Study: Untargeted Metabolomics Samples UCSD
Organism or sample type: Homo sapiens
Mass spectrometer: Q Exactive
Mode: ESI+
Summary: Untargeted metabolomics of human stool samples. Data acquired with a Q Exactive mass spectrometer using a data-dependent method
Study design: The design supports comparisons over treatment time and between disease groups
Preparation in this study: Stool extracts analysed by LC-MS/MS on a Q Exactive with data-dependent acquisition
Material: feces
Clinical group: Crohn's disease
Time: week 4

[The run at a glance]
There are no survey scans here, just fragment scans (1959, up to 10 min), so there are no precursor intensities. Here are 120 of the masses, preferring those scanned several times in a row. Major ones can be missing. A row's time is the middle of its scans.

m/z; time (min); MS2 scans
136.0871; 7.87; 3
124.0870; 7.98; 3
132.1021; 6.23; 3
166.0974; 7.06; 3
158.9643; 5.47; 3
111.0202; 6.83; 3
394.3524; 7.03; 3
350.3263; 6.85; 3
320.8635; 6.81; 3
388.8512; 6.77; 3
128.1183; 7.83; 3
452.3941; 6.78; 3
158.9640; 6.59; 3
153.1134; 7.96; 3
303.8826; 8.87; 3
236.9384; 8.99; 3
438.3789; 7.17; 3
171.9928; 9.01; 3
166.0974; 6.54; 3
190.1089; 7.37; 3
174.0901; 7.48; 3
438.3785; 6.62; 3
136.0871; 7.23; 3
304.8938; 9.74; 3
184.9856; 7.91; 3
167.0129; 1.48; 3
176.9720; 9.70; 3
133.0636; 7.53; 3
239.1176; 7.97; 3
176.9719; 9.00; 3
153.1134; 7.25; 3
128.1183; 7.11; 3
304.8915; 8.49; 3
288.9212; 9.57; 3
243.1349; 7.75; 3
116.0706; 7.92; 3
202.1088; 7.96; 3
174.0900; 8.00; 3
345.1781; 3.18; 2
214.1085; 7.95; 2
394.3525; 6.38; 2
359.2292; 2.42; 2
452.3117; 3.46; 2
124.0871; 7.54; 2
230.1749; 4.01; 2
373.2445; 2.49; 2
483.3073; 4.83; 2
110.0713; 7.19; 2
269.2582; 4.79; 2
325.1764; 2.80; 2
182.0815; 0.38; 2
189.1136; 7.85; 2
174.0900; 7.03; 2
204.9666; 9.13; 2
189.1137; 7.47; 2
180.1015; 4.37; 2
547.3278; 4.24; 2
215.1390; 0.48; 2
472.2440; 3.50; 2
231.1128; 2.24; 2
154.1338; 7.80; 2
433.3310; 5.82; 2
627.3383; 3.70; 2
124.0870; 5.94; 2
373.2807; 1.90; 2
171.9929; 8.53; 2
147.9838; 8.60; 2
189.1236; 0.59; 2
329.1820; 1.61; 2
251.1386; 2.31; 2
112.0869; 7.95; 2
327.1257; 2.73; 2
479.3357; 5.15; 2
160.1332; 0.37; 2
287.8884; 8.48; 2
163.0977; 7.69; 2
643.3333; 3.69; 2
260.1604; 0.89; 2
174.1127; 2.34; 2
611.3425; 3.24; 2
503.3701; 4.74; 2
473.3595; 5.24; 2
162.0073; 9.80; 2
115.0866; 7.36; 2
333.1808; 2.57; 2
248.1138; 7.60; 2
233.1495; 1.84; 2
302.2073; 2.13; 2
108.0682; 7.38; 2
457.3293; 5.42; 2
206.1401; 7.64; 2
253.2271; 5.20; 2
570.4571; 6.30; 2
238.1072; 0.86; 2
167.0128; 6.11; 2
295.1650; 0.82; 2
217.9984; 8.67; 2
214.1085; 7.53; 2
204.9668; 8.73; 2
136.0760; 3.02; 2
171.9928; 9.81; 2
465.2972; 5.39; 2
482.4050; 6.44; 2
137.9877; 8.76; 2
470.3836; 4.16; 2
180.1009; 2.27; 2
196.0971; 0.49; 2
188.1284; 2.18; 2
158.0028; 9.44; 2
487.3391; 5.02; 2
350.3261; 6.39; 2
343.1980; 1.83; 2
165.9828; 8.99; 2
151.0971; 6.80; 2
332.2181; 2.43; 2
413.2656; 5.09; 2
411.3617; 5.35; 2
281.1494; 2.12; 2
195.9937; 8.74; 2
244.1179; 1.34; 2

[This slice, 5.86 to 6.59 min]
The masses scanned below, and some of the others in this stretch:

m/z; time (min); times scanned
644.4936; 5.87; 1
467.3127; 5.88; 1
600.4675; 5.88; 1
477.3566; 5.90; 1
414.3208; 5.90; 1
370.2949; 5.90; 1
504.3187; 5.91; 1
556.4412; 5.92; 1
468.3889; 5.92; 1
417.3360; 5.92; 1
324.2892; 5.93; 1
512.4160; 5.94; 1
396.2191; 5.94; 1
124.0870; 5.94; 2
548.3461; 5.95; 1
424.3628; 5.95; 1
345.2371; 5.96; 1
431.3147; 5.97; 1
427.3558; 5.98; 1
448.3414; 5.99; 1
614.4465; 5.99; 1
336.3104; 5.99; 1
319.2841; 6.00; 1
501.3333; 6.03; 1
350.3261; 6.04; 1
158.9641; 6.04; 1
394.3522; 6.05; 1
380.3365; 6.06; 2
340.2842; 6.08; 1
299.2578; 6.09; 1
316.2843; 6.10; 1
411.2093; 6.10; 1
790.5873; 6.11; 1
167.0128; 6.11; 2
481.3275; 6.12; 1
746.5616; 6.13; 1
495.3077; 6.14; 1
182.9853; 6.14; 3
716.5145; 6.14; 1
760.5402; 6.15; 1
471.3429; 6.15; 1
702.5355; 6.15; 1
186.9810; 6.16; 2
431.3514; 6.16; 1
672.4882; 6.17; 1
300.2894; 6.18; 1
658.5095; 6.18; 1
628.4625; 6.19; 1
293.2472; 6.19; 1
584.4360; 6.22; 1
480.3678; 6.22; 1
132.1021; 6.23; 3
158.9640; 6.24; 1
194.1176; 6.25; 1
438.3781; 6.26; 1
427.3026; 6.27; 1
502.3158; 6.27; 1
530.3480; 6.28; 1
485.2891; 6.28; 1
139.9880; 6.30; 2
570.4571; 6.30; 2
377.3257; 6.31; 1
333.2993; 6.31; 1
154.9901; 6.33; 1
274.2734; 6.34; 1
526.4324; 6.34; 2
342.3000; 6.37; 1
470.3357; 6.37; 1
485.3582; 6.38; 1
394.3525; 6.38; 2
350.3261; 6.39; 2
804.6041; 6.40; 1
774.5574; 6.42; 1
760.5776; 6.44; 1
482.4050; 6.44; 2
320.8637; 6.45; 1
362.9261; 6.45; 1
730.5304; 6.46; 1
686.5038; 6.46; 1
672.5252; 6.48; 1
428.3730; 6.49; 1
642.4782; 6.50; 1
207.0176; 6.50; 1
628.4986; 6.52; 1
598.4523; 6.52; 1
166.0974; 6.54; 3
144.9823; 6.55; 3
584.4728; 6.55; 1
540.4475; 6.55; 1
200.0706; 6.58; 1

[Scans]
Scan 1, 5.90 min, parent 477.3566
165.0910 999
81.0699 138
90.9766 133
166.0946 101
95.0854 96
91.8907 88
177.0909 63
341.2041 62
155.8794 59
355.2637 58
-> Likely formula C29H48O5 ([M+H]+, ion C29H49O5+). Confidence 0.73.
Fragment ions:
- 81.0699 = C6H9+
- 95.0854 = C7H11+
- 165.0910 = C10H13O2+
- 177.0909 = C11H13O2+

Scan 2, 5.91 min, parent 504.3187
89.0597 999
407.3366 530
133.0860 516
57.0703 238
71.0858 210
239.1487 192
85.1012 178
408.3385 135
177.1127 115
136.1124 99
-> Likely C12-alkyl-5-ethoxy-sulfate, CCCCCCCCCCCCOCCOCCOCCOCCOCCOS(=O)(=O)O or a close isomer (C22H46O9S, [M+NH4]+). Confidence 0.70. Class: Organic sulfuric acids and derivatives.
Fragment ions:
- 57.0703 = C4H9+
- 71.0858 = C5H11+
- 85.1012 = C6H13+
- 89.0597 = C4H9O2+
- 133.0860 = C6H13O3+
- 177.1127 = C8H17O4+
- 239.1487 = C10H23O6+
- 407.3366 = C22H47O6+ loss of H3NO3S

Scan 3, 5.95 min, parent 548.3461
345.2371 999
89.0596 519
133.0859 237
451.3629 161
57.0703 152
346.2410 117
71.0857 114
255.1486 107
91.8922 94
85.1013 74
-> Ion formula C24H54NO10S+; adduct and structure open. A better scan would help confirm this.

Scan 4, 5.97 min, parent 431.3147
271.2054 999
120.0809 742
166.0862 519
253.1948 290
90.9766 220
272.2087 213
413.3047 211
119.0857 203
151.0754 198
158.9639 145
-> Mass differences fit H2O to 413.3047. By mass alone: 120.0809 C8H10N+, 119.0857 C9H11+. Often a marker: 120.0809 (phenylalanine immonium); isomers are possible.

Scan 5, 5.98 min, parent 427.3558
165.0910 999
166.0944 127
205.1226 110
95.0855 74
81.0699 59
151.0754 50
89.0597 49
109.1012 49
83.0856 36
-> Likely formula C29H46O2 ([M+H]+, ion C29H47O2+). Confidence 0.77. Class: Prenol lipids.
Fragment ions:
- 81.0699 = C6H9+
- 95.0855 = C7H11+
- 109.1012 = C8H13+
- 151.0754 = C9H11O2+
- 165.0910 = C10H13O2+
- 205.1226 = C13H17O2+

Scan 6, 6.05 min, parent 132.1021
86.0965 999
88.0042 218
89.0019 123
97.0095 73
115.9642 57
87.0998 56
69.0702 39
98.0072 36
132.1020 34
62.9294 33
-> Likely formula C6H13NO2 ([M+H]+, ion C6H14NO2+). Confidence 1.00. Class: Carboxylic acids and derivatives.
Chance of each structure for C6H13NO2 [M+H]+:
- 0.13 Leucine, CC(C)CC(N)C(=O)O
- 0.06 Isoleucine, CCC(C)C(N)C(=O)O
- 0.04 Norleucine, CCCCC(N)C(=O)O
- 0.77 something else
Fragment ions:
- 86.0965 = C5H12N+ loss of CH2O2
- 132.1020 = precursor

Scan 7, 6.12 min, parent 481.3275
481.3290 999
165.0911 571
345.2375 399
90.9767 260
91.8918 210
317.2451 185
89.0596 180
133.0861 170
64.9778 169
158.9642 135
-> By mass alone: 133.0861 C6H13O3+, 89.0596 C4H9O2+. Often a marker: 133.0861 (polyethylene glycol unit), 89.0596 (polyethylene glycol unit); isomers are possible.

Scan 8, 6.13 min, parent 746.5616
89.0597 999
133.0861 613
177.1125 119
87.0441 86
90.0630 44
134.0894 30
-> Likely formula C37H76O13 ([M+NH4]+, ion C37H80NO13+). Confidence 0.88. Class: Organooxygen compounds.
Chance of each structure for C37H76O13 [M+NH4]+:
- 0.46 CCCCCCCCCCCCCOCCOCCOCCOCCOCCOCCOCCOCCOCCOCCOCCOCCO
- 0.04 CC(C)CCCCCCCCCCOCCOCCOCCOCCOCCOCCOCCOCCOCCOCCOCCOCCO
- 0.50 something else
Fragment ions:
- 87.0441 = C4H7O2+
- 89.0597 = C4H9O2+
- 133.0861 = C6H13O3+
- 177.1125 = C8H17O4+

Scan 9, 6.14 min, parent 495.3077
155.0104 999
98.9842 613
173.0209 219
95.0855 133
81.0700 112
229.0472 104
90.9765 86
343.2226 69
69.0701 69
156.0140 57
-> Likely formula C24H47O8P ([M+H]+, ion C24H48O8P+). Confidence 0.98. Class: Glycerophospholipids.
Fragment ions:
- 69.0701 = C5H9+
- 81.0700 = C6H9+
- 95.0855 = C7H11+
- 98.9842 = H4O4P+
- 155.0104 = C3H8O5P+
- 173.0209 = C3H10O6P+
- 229.0472 = C6H14O7P+

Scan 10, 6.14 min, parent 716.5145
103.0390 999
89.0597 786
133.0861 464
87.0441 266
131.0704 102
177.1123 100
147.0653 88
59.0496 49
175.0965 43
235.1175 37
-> Tentatively CCCCCCCCCCCCCOCCOCCOCCOCCOCCOCCOCCOCCOCCOCCOCC(=O)O or a related isomer (C35H70O13, [M+NH4]+). Confidence 0.57. Class: Carboxylic acids and derivatives.
Fragment ions:
- 59.0496 = C3H7O+
- 87.0441 = C4H7O2+
- 89.0597 = C4H9O2+
- 103.0390 = C4H7O3+
- 131.0704 = C6H11O3+
- 133.0861 = C6H13O3+
- 147.0653 = C6H11O4+
- 175.0965 = C8H15O4+
- 177.1123 = C8H17O4+

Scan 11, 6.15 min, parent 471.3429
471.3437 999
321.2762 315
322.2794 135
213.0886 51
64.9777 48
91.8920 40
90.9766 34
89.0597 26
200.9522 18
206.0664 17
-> Ion formula probably C28H48NaO4+. A better scan would help confirm this. Confidence 0.70.
Fragment ions:
- 213.0886 = C12H14NaO2+
- 321.2762 = C19H38NaO2+
- 471.3437 = precursor

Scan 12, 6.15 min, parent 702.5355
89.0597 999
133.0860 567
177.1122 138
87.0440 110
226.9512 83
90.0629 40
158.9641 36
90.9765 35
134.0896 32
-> Ion formula probably C35H76NO12+. Confidence 0.58.
Chance of each structure for C35H72O12 [M+NH4]+:
- 0.41 CCCCCCCCCCCCCOCCOCCOCCOCCOCCOCCOCCOCCOCCOCCOCCO
- 0.59 something else
Fragment ions:
- 87.0440 = C4H7O2+
- 89.0597 = C4H9O2+
- 133.0860 = C6H13O3+
- 177.1122 = C8H17O4+

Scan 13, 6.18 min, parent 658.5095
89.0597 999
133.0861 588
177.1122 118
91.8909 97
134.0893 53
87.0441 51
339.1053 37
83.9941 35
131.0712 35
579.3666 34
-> Likely formula C33H68O11 ([M+NH4]+, ion C33H72NO11+). Confidence 0.76. Class: Organooxygen compounds.
Chance of each structure for C33H68O11 [M+NH4]+:
- 0.23 C13-Alcohol-10-ethoxylate, CCCCCCCCCCCCCOCCOCCOCCOCCOCCOCCOCCOCCOCCOCCO
- 0.20 CCCCCCCCCCCC(C)OCCOCCOCCOCCOCCOCCOCCOCCOCCOCCO
- 0.05 CC(C)CCCCCCCCCCOCCOCCOCCOCCOCCOCCOCCOCCOCCOCCO
- 0.52 something else
Fragment ions:
- 87.0441 = C4H7O2+
- 89.0597 = C4H9O2+
- 133.0861 = C6H13O3+
- 177.1122 = C8H17O4+

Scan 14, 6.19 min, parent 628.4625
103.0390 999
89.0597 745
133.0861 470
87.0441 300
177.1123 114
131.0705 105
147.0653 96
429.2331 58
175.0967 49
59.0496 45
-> Tentatively CCCCCCCCCCCCCOCCOCCOCCOCCOCCOCCOCCOCCOCC(=O)O or a related isomer (C31H62O11, [M+NH4]+). Confidence 0.55. Class: Carboxylic acids and derivatives.
Fragment ions:
- 59.0496 = C3H7O+
- 87.0441 = C4H7O2+
- 89.0597 = C4H9O2+
- 103.0390 = C4H7O3+
- 131.0705 = C6H11O3+
- 133.0861 = C6H13O3+
- 147.0653 = C6H11O4+
- 175.0967 = C8H15O4+
- 177.1123 = C8H17O4+
- 429.2331 = C18H37O11+

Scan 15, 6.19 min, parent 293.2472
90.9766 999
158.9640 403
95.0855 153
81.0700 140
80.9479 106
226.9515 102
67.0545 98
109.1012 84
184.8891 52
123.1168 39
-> Ion formula C19H33O2+; adduct and structure open. Much of the strong signal is not assigned to this ion.

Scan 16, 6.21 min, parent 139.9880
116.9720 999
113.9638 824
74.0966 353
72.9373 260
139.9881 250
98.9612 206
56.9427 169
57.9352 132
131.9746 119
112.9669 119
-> Likely inorganic or metal-containing ion. Confidence 0.80.

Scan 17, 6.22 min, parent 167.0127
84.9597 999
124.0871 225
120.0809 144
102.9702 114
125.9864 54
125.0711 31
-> Probably not a sample metabolite as such: calcium adduct ion, CaC5H7N2O2+. Confidence 0.89.

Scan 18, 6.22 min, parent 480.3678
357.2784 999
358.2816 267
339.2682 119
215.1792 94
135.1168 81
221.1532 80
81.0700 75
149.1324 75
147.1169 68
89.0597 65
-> Ion formula probably C28H50NO5+. Much of the strong signal is not assigned to this ion.

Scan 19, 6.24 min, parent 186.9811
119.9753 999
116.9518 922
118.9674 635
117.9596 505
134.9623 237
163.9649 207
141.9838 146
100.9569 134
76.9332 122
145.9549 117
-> Likely inorganic or metal-containing ion. Confidence 0.80.

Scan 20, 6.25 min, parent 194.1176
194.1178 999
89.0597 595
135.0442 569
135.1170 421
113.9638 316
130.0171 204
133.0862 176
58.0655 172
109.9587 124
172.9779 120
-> Ion formula probably C11H16NO2+. A better scan would help confirm this. Confidence 0.78.
Chance of each structure:
- 0.24 (3-carboxyphenyl)methyl-trimethylazanium, C[N+](C)(C)Cc1cccc(C(=O)O)c1 as [M]+
- 0.13 (4-carboxyphenyl)methyl-trimethylazanium, C[N+](C)(C)Cc1ccc(C(=O)O)cc1 as [M]+
- 0.05 1,3-Benzodioxolylbutanamine, CCC(N)Cc1ccc2c(c1)OCO2 as [M+H]+
- 0.58 something else
Fragment ions:
- 58.0655 = C3H8N+
- 135.0442 = C8H7O2+ loss of C3H9N
- 135.1170 = C10H15+ loss of CHNO2
- 194.1178 = precursor

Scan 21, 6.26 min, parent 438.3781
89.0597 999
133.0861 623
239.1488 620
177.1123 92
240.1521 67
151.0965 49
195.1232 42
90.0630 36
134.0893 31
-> Likely formula C23H48O6 ([M+NH4]+, ion C23H52NO6+). Confidence 0.89. Class: Organooxygen compounds.
Chance of each structure for C23H48O6 [M+NH4]+:
- 0.20 2-[2-[2-[2-(2-tridecoxyethoxy)ethoxy]ethoxy]ethoxy]ethanol, CCCCCCCCCCCCCOCCOCCOCCOCCOCCO
- 0.11 CCCCCCCCCCCC(C)OCCOCCOCCOCCOCCO (in silico)
- 0.69 something else
Fragment ions:
- 151.0965 = C6H15O4+
- 195.1232 = C8H19O5+
- 239.1488 = C10H23O6+

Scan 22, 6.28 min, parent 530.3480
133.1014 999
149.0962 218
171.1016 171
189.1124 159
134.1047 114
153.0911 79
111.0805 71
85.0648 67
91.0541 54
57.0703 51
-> Likely formula C31H44O6 ([M+NH4]+, ion C31H48NO6+). Confidence 0.89. Class: Benzene and substituted derivatives.
Fragment ions:
- 57.0703 = C4H9+
- 85.0648 = C5H9O+
- 91.0541 = C7H7+
- 111.0805 = C7H11O+
- 133.1014 = C10H13+
- 149.0962 = C10H13O+
- 153.0911 = C9H13O2+
- 171.1016 = C9H15O3+
- 189.1124 = C9H17O4+

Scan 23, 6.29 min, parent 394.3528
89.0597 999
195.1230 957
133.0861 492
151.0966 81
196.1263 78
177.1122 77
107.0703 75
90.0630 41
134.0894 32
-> Likely formula C21H44O5 ([M+NH4]+, ion C21H48NO5+). Confidence 0.98. Class: Organooxygen compounds.
Chance of each structure for C21H44O5 [M+NH4]+:
- 0.13 2-[2-[2-(2-tridecoxyethoxy)ethoxy]ethoxy]ethanol, CCCCCCCCCCCCCOCCOCCOCCOCCO
- 0.06 2-[2-[2-(2-tridecan-7-yloxyethoxy)ethoxy]ethoxy]ethanol, CCCCCCC(CCCCCC)OCCOCCOCCOCCO
- 0.04 CCCCCCCCCCCC(C)OCCOCCOCCOCCO (in silico)
- 0.77 something else
Fragment ions:
- 107.0703 = C4H11O3+
- 151.0966 = C6H15O4+
- 195.1230 = C8H19O5+

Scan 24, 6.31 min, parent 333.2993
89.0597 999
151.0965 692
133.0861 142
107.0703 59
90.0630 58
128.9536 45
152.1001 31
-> Likely 2-[2-(2-tridecoxyethoxy)ethoxy]ethanol, CCCCCCCCCCCCCOCCOCCOCCO or a close isomer (C19H40O4, [M+H]+). Confidence 0.70. Class: Organooxygen compounds.
Fragment ions:
- 107.0703 = C4H11O3+
- 151.0965 = C6H15O4+

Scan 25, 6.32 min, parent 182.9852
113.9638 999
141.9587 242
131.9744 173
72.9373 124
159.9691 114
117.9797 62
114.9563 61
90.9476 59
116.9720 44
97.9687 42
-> Likely inorganic or metal-containing ion. Confidence 0.80.

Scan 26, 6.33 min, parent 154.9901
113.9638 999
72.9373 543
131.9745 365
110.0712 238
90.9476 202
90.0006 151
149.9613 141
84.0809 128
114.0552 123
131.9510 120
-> Likely inorganic or metal-containing ion. Confidence 0.80.

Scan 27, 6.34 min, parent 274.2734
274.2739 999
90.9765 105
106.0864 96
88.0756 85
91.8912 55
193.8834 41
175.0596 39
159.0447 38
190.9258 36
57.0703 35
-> Ion formula probably C16H36NO2+.

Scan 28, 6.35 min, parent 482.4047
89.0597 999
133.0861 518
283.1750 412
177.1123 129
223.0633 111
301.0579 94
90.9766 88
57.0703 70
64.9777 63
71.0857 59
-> Likely formula C25H52O7 ([M+NH4]+, ion C25H56NO7+). Confidence 0.87. Class: Organooxygen compounds.
Chance of each structure for C25H52O7 [M+NH4]+:
- 0.28 CCCCCCCCCCCCCOCCOCCOCCOCCOCCOCCO
- 0.06 CCCCCCCCCCCC(C)OCCOCCOCCOCCOCCOCCO (in silico)
- 0.66 something else
Fragment ions:
- 57.0703 = C4H9+
- 71.0857 = C5H11+
- 283.1750 = C12H27O7+

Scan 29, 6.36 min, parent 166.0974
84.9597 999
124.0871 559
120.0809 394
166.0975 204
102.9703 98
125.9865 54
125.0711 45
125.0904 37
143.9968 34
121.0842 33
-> Likely formula C8H11N3O ([M+H]+, ion C8H12N3O+).

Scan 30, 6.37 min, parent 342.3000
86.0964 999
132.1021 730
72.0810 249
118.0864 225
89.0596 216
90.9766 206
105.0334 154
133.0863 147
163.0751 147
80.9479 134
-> Likely Leu-C14:0, CCCCCCCCCCCCCC(=O)NC(CC(C)C)C(=O)O or a close isomer (C20H39NO3, [M+H]+). Confidence 0.86. Class: Carboxylic acids and derivatives.
Chance of each structure for C20H39NO3 [M+H]+:
- 0.47 Leu-C14:0, CCCCCCCCCCCCCC(=O)NC(CC(C)C)C(=O)O
- 0.53 something else
Fragment ions:
- 72.0810 = C4H10N+
- 86.0964 = C5H12N+
- 105.0334 = C7H5O+
- 118.0864 = C5H12NO2+
- 132.1021 = C6H14NO2+

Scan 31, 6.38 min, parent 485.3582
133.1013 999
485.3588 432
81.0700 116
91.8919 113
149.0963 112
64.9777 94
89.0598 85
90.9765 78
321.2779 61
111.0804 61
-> Formula candidates: C26H49N2O6+ 0.50. By mass alone: 149.0963 C10H13O+, 133.1013 C10H13+, 111.0804 C7H11O+, 89.0598 C4H9O2+, 81.0700 C6H9+.

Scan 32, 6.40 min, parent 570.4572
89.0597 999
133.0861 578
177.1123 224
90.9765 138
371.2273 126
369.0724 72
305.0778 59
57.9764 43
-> Likely formula C29H60O9 ([M+NH4]+, ion C29H64NO9+). Confidence 0.94. Class: Organooxygen compounds.
Chance of each structure for C29H60O9 [M+NH4]+:
- 0.26 CCCCCCCCCCCC(C)OCCOCCOCCOCCOCCOCCOCCOCCO
- 0.14 CCCCCCCCCCCCCOCCOCCOCCOCCOCCOCCOCCOCCO
- 0.04 CCCCCCCCCCC(CC)OCCOCCOCCOCCOCCOCCOCCOCCO (in silico)
- 0.03 CCCCCCC(CCCCCC)OCCOCCOCCOCCOCCOCCOCCOCCO (in silico)
- 0.53 something else
Fragment ions:
- 89.0597 = C4H9O2+
- 133.0861 = C6H13O3+
- 177.1123 = C8H17O4+
- 371.2273 = C16H35O9+

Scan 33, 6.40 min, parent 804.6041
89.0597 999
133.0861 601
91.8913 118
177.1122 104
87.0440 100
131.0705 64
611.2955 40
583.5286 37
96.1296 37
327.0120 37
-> Likely formula C40H82O14 ([M+NH4]+, ion C40H86NO14+). Confidence 0.85. Class: Organooxygen compounds. A better scan would help confirm this.
Chance of each structure for C40H82O14 [M+NH4]+:
- 0.42 CCCCCCCCCCCCCCOCCOCCOCCOCCOCCOCCOCCOCCOCCOCCOCCOCCOCCO
- 0.58 something else
Fragment ions:
- 87.0440 = C4H7O2+
- 89.0597 = C4H9O2+
- 131.0705 = C6H11O3+
- 133.0861 = C6H13O3+
- 177.1122 = C8H17O4+

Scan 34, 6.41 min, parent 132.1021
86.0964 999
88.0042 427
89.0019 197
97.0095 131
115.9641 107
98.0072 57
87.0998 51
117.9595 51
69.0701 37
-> Likely formula C6H13NO2 ([M+H]+, ion C6H14NO2+). Confidence 0.99. Class: Carboxylic acids and derivatives.
Chance of each structure for C6H13NO2 [M+H]+:
- 0.13 Leucine, CC(C)CC(N)C(=O)O
- 0.06 Isoleucine, CCC(C)C(N)C(=O)O
- 0.04 Norleucine, CCCCC(N)C(=O)O
- 0.77 something else
Fragment ions:
- 86.0964 = C5H12N+ loss of CH2O2

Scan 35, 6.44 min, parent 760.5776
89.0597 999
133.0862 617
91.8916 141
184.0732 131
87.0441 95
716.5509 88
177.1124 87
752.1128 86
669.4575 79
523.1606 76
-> Likely formula C38H78O13 ([M+NH4]+, ion C38H82NO13+). Confidence 0.89. Class: Organooxygen compounds. A better scan would help confirm this.
Chance of each structure for C38H78O13 [M+NH4]+:
- 0.42 CCCCCCCCCCCCCCOCCOCCOCCOCCOCCOCCOCCOCCOCCOCCOCCOCCO
- 0.58 something else
Fragment ions:
- 87.0441 = C4H7O2+
- 89.0597 = C4H9O2+
- 133.0862 = C6H13O3+
- 177.1124 = C8H17O4+

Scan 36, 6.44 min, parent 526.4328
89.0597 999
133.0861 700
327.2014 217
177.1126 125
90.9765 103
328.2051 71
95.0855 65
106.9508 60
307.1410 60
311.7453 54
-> Likely formula C27H56O8 ([M+NH4]+, ion C27H60NO8+). Confidence 0.95. Class: Organooxygen compounds.
Chance of each structure for C27H56O8 [M+NH4]+:
- 0.19 CCCCCCCCCCCCCOCCOCCOCCOCCOCCOCCOCCO
- 0.10 CCCCCCCCCCCC(C)OCCOCCOCCOCCOCCOCCOCCO (in silico)
- 0.71 something else
Fragment ions:
- 95.0855 = C7H11+
- 327.2014 = C14H31O8+

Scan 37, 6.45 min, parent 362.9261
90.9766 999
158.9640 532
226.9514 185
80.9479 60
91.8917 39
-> Likely salt cluster ion. Confidence 0.94.

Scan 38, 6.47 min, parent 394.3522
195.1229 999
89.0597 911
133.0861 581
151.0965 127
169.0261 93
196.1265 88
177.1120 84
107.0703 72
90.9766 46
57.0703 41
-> Likely formula C21H44O5 ([M+NH4]+, ion C21H48NO5+). Confidence 0.98. Class: Organooxygen compounds.
Chance of each structure for C21H44O5 [M+NH4]+:
- 0.13 2-[2-[2-(2-tridecoxyethoxy)ethoxy]ethoxy]ethanol, CCCCCCCCCCCCCOCCOCCOCCOCCO
- 0.06 2-[2-[2-(2-tridecan-7-yloxyethoxy)ethoxy]ethoxy]ethanol, CCCCCCC(CCCCCC)OCCOCCOCCOCCO
- 0.04 CCCCCCCCCCCC(C)OCCOCCOCCOCCO (in silico)
- 0.77 something else
Fragment ions:
- 57.0703 = C4H9+
- 107.0703 = C4H11O3+
- 151.0965 = C6H15O4+
- 195.1229 = C8H19O5+

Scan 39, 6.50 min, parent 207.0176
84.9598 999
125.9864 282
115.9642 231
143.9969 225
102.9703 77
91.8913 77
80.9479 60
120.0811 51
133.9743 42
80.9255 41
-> Likely inorganic or metal-containing ion. Confidence 0.80.

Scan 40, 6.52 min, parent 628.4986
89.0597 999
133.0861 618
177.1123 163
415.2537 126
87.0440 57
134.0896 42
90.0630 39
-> Tentatively CCCCCCCCCCCCCCOCCOCCOCCOCCOCCOCCOCCOCCOCCO or a related isomer (C32H66O10, [M+NH4]+). Confidence 0.66. Class: Organooxygen compounds.
Fragment ions:
- 87.0440 = C4H7O2+
- 89.0597 = C4H9O2+
- 133.0861 = C6H13O3+
- 177.1123 = C8H17O4+
- 415.2537 = C18H39O10+

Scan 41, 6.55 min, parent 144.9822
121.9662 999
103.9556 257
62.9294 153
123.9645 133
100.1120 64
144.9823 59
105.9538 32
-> Likely inorganic or metal-containing ion. Confidence 0.80.

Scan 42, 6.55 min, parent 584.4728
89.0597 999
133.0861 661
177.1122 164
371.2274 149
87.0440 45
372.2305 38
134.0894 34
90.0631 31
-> Tentatively CCCCCCCCCCCCCCOCCOCCOCCOCCOCCOCCOCCOCCO or a related isomer (C30H62O9, [M+NH4]+). Confidence 0.59. Class: Organooxygen compounds.
Fragment ions:
- 87.0440 = C4H7O2+
- 89.0597 = C4H9O2+
- 133.0861 = C6H13O3+
- 177.1122 = C8H17O4+
- 371.2274 = C16H35O9+

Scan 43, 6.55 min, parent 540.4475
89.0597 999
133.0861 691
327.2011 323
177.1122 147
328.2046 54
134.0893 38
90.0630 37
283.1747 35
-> Tentatively CCCCCCCCCCCCCCOCCOCCOCCOCCOCCOCCOCCO or a related isomer (C28H58O8, [M+NH4]+). Confidence 0.60. Class: Organooxygen compounds.
Fragment ions:
- 327.2011 = C14H31O8+

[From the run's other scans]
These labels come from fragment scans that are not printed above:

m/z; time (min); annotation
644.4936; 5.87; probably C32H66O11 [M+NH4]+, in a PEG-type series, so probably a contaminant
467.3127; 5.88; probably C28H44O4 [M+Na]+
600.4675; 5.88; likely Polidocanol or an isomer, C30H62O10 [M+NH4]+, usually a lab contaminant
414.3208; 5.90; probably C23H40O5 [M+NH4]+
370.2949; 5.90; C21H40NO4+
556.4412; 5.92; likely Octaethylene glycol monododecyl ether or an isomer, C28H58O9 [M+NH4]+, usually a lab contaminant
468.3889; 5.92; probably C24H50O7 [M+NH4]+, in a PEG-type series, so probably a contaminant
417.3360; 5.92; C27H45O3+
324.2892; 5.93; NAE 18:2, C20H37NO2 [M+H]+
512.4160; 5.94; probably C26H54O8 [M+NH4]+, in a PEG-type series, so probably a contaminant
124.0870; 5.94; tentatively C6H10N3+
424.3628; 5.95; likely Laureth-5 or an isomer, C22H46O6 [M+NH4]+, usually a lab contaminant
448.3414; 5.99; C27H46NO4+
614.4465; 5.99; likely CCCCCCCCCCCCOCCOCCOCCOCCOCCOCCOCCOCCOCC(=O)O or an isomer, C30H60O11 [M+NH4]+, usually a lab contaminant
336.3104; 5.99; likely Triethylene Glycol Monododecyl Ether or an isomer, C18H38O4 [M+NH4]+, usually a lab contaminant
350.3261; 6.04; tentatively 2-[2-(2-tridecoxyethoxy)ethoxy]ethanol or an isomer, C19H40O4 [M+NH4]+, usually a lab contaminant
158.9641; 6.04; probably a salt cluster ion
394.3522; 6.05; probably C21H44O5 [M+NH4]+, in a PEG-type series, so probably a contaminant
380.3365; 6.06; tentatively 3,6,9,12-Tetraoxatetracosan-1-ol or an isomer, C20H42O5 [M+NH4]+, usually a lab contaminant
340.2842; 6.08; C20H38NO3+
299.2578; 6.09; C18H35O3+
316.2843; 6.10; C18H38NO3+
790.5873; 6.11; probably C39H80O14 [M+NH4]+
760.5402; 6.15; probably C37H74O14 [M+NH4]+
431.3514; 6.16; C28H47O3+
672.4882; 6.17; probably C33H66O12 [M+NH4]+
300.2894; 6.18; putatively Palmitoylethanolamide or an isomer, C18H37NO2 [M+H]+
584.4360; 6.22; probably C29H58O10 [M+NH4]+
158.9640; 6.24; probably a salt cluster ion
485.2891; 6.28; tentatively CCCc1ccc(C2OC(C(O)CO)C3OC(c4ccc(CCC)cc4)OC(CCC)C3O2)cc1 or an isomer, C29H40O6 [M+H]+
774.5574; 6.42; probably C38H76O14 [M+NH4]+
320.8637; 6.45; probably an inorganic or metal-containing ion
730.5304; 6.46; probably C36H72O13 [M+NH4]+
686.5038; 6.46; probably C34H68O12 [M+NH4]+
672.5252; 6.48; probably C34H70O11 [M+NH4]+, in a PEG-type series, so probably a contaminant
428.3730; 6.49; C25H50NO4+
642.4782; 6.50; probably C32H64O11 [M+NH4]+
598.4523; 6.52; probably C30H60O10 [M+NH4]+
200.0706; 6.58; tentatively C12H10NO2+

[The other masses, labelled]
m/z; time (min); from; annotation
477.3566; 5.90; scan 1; probably C29H48O5 [M+H]+
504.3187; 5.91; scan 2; likely C12-alkyl-5-ethoxy-sulfate or an isomer, C22H46O9S [M+NH4]+, usually a lab contaminant
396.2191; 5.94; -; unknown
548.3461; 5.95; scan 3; probably C24H54NO10S+
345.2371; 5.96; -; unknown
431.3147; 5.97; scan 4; unknown
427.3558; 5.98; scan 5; probably C29H46O2 [M+H]+
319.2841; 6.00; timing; probably [M+H]+ of the molecule that gives 336.3104 (likely Triethylene Glycol Monododecyl Ether or an isomer), usually a lab contaminant
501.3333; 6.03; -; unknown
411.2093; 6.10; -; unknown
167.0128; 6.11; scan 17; probably a calcium adduct ion
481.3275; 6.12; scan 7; unknown
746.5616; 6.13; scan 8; probably C37H76O13 [M+NH4]+
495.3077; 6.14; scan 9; probably C24H47O8P [M+H]+
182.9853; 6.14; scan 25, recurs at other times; probably an inorganic or metal-containing ion (perhaps background, or a peak's tail)
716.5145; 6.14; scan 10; tentatively CCCCCCCCCCCCCOCCOCCOCCOCCOCCOCCOCCOCCOCCOCCOCC(=O)O or an isomer, C35H70O13 [M+NH4]+, usually a lab contaminant
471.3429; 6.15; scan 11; tentatively C28H48NaO4+
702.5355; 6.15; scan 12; tentatively C35H76NO12+
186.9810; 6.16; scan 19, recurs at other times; probably an inorganic or metal-containing ion (perhaps background, or a peak's tail)
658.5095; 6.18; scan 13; probably C33H68O11 [M+NH4]+
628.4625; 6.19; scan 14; tentatively CCCCCCCCCCCCCOCCOCCOCCOCCOCCOCCOCCOCCOCC(=O)O or an isomer, C31H62O11 [M+NH4]+, usually a lab contaminant
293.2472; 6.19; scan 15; probably C19H33O2+ (the spectrum may be mixed)
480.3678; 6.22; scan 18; tentatively C28H50NO5+ (the spectrum may be mixed)
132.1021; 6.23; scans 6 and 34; probably C6H13NO2 [M+H]+
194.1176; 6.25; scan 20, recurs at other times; tentatively C11H16NO2+ (perhaps background, or a peak's tail)
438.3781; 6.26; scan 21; probably C23H48O6 [M+NH4]+, in a PEG-type series, so probably a contaminant
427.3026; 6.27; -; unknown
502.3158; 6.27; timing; probably [M+NH4]+ of the molecule that gives 485.2891 (C29H40O6)
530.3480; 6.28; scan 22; probably C31H44O6 [M+NH4]+
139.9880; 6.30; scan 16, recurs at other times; probably an inorganic or metal-containing ion (perhaps background, or a peak's tail)
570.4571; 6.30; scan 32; probably C29H60O9 [M+NH4]+, in a PEG-type series, so probably a contaminant
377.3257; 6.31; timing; probably [M+H]+ of the molecule that gives 394.3525 (C21H44O5), in a PEG-type series, so probably a contaminant
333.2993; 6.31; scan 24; likely 2-[2-(2-tridecoxyethoxy)ethoxy]ethanol or an isomer, C19H40O4 [M+H]+, usually a lab contaminant
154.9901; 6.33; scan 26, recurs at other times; probably an inorganic or metal-containing ion (perhaps background, or a peak's tail)
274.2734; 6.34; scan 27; tentatively C16H36NO2+
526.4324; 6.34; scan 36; probably C27H56O8 [M+NH4]+, in a PEG-type series, so probably a contaminant
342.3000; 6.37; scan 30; likely Leu-C14:0 or an isomer, C20H39NO3 [M+H]+
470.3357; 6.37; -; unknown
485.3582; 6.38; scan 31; unknown
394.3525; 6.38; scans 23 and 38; probably C21H44O5 [M+NH4]+, in a PEG-type series, so probably a contaminant
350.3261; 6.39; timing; probably [M+NH4]+ of the molecule that gives 333.2993 (likely 2-[2-(2-tridecoxyethoxy)ethoxy]ethanol or an isomer), usually a lab contaminant
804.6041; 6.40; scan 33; probably C40H82O14 [M+NH4]+
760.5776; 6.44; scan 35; probably C38H78O13 [M+NH4]+
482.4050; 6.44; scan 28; probably C25H52O7 [M+NH4]+, in a PEG-type series, so probably a contaminant
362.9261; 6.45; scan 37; probably a salt cluster ion
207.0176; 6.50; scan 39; probably an inorganic or metal-containing ion
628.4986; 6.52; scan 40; tentatively CCCCCCCCCCCCCCOCCOCCOCCOCCOCCOCCOCCOCCOCCO or an isomer, C32H66O10 [M+NH4]+, usually a lab contaminant
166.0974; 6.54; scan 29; probably C8H11N3O [M+H]+
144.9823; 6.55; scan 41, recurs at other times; probably an inorganic or metal-containing ion (perhaps background, or a peak's tail)
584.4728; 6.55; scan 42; tentatively CCCCCCCCCCCCCCOCCOCCOCCOCCOCCOCCOCCOCCO or an isomer, C30H62O9 [M+NH4]+, usually a lab contaminant
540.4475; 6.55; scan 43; tentatively CCCCCCCCCCCCCCOCCOCCOCCOCCOCCOCCOCCO or an isomer, C28H58O8 [M+NH4]+, usually a lab contaminant

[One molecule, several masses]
- At 5.99 min, 2 masses probably come from one molecule, likely Triethylene Glycol Monododecyl Ether or an isomer (C18H38O4), usually a lab contaminant: 336.3104 [M+NH4]+ and 319.2841 [M+H]+.
- At 6.28 min, 2 masses probably come from one molecule, tentatively CCCc1ccc(C2OC(C(O)CO)C3OC(c4ccc(CCC)cc4)OC(CCC)C3O2)cc1 or an isomer (C29H40O6): 485.2891 [M+H]+ and 502.3158 [M+NH4]+.
- At 6.31 min, 2 masses probably come from one molecule, likely 2-[2-(2-tridecoxyethoxy)ethoxy]ethanol or an isomer (C19H40O4), usually a lab contaminant: 333.2993 [M+H]+ and 350.3261 [M+NH4]+.
- At 6.38 min, 2 masses probably come from one molecule, C21H44O5, in a PEG-type series, so probably a contaminant: 394.3525 [M+NH4]+ and 377.3257 [M+H]+.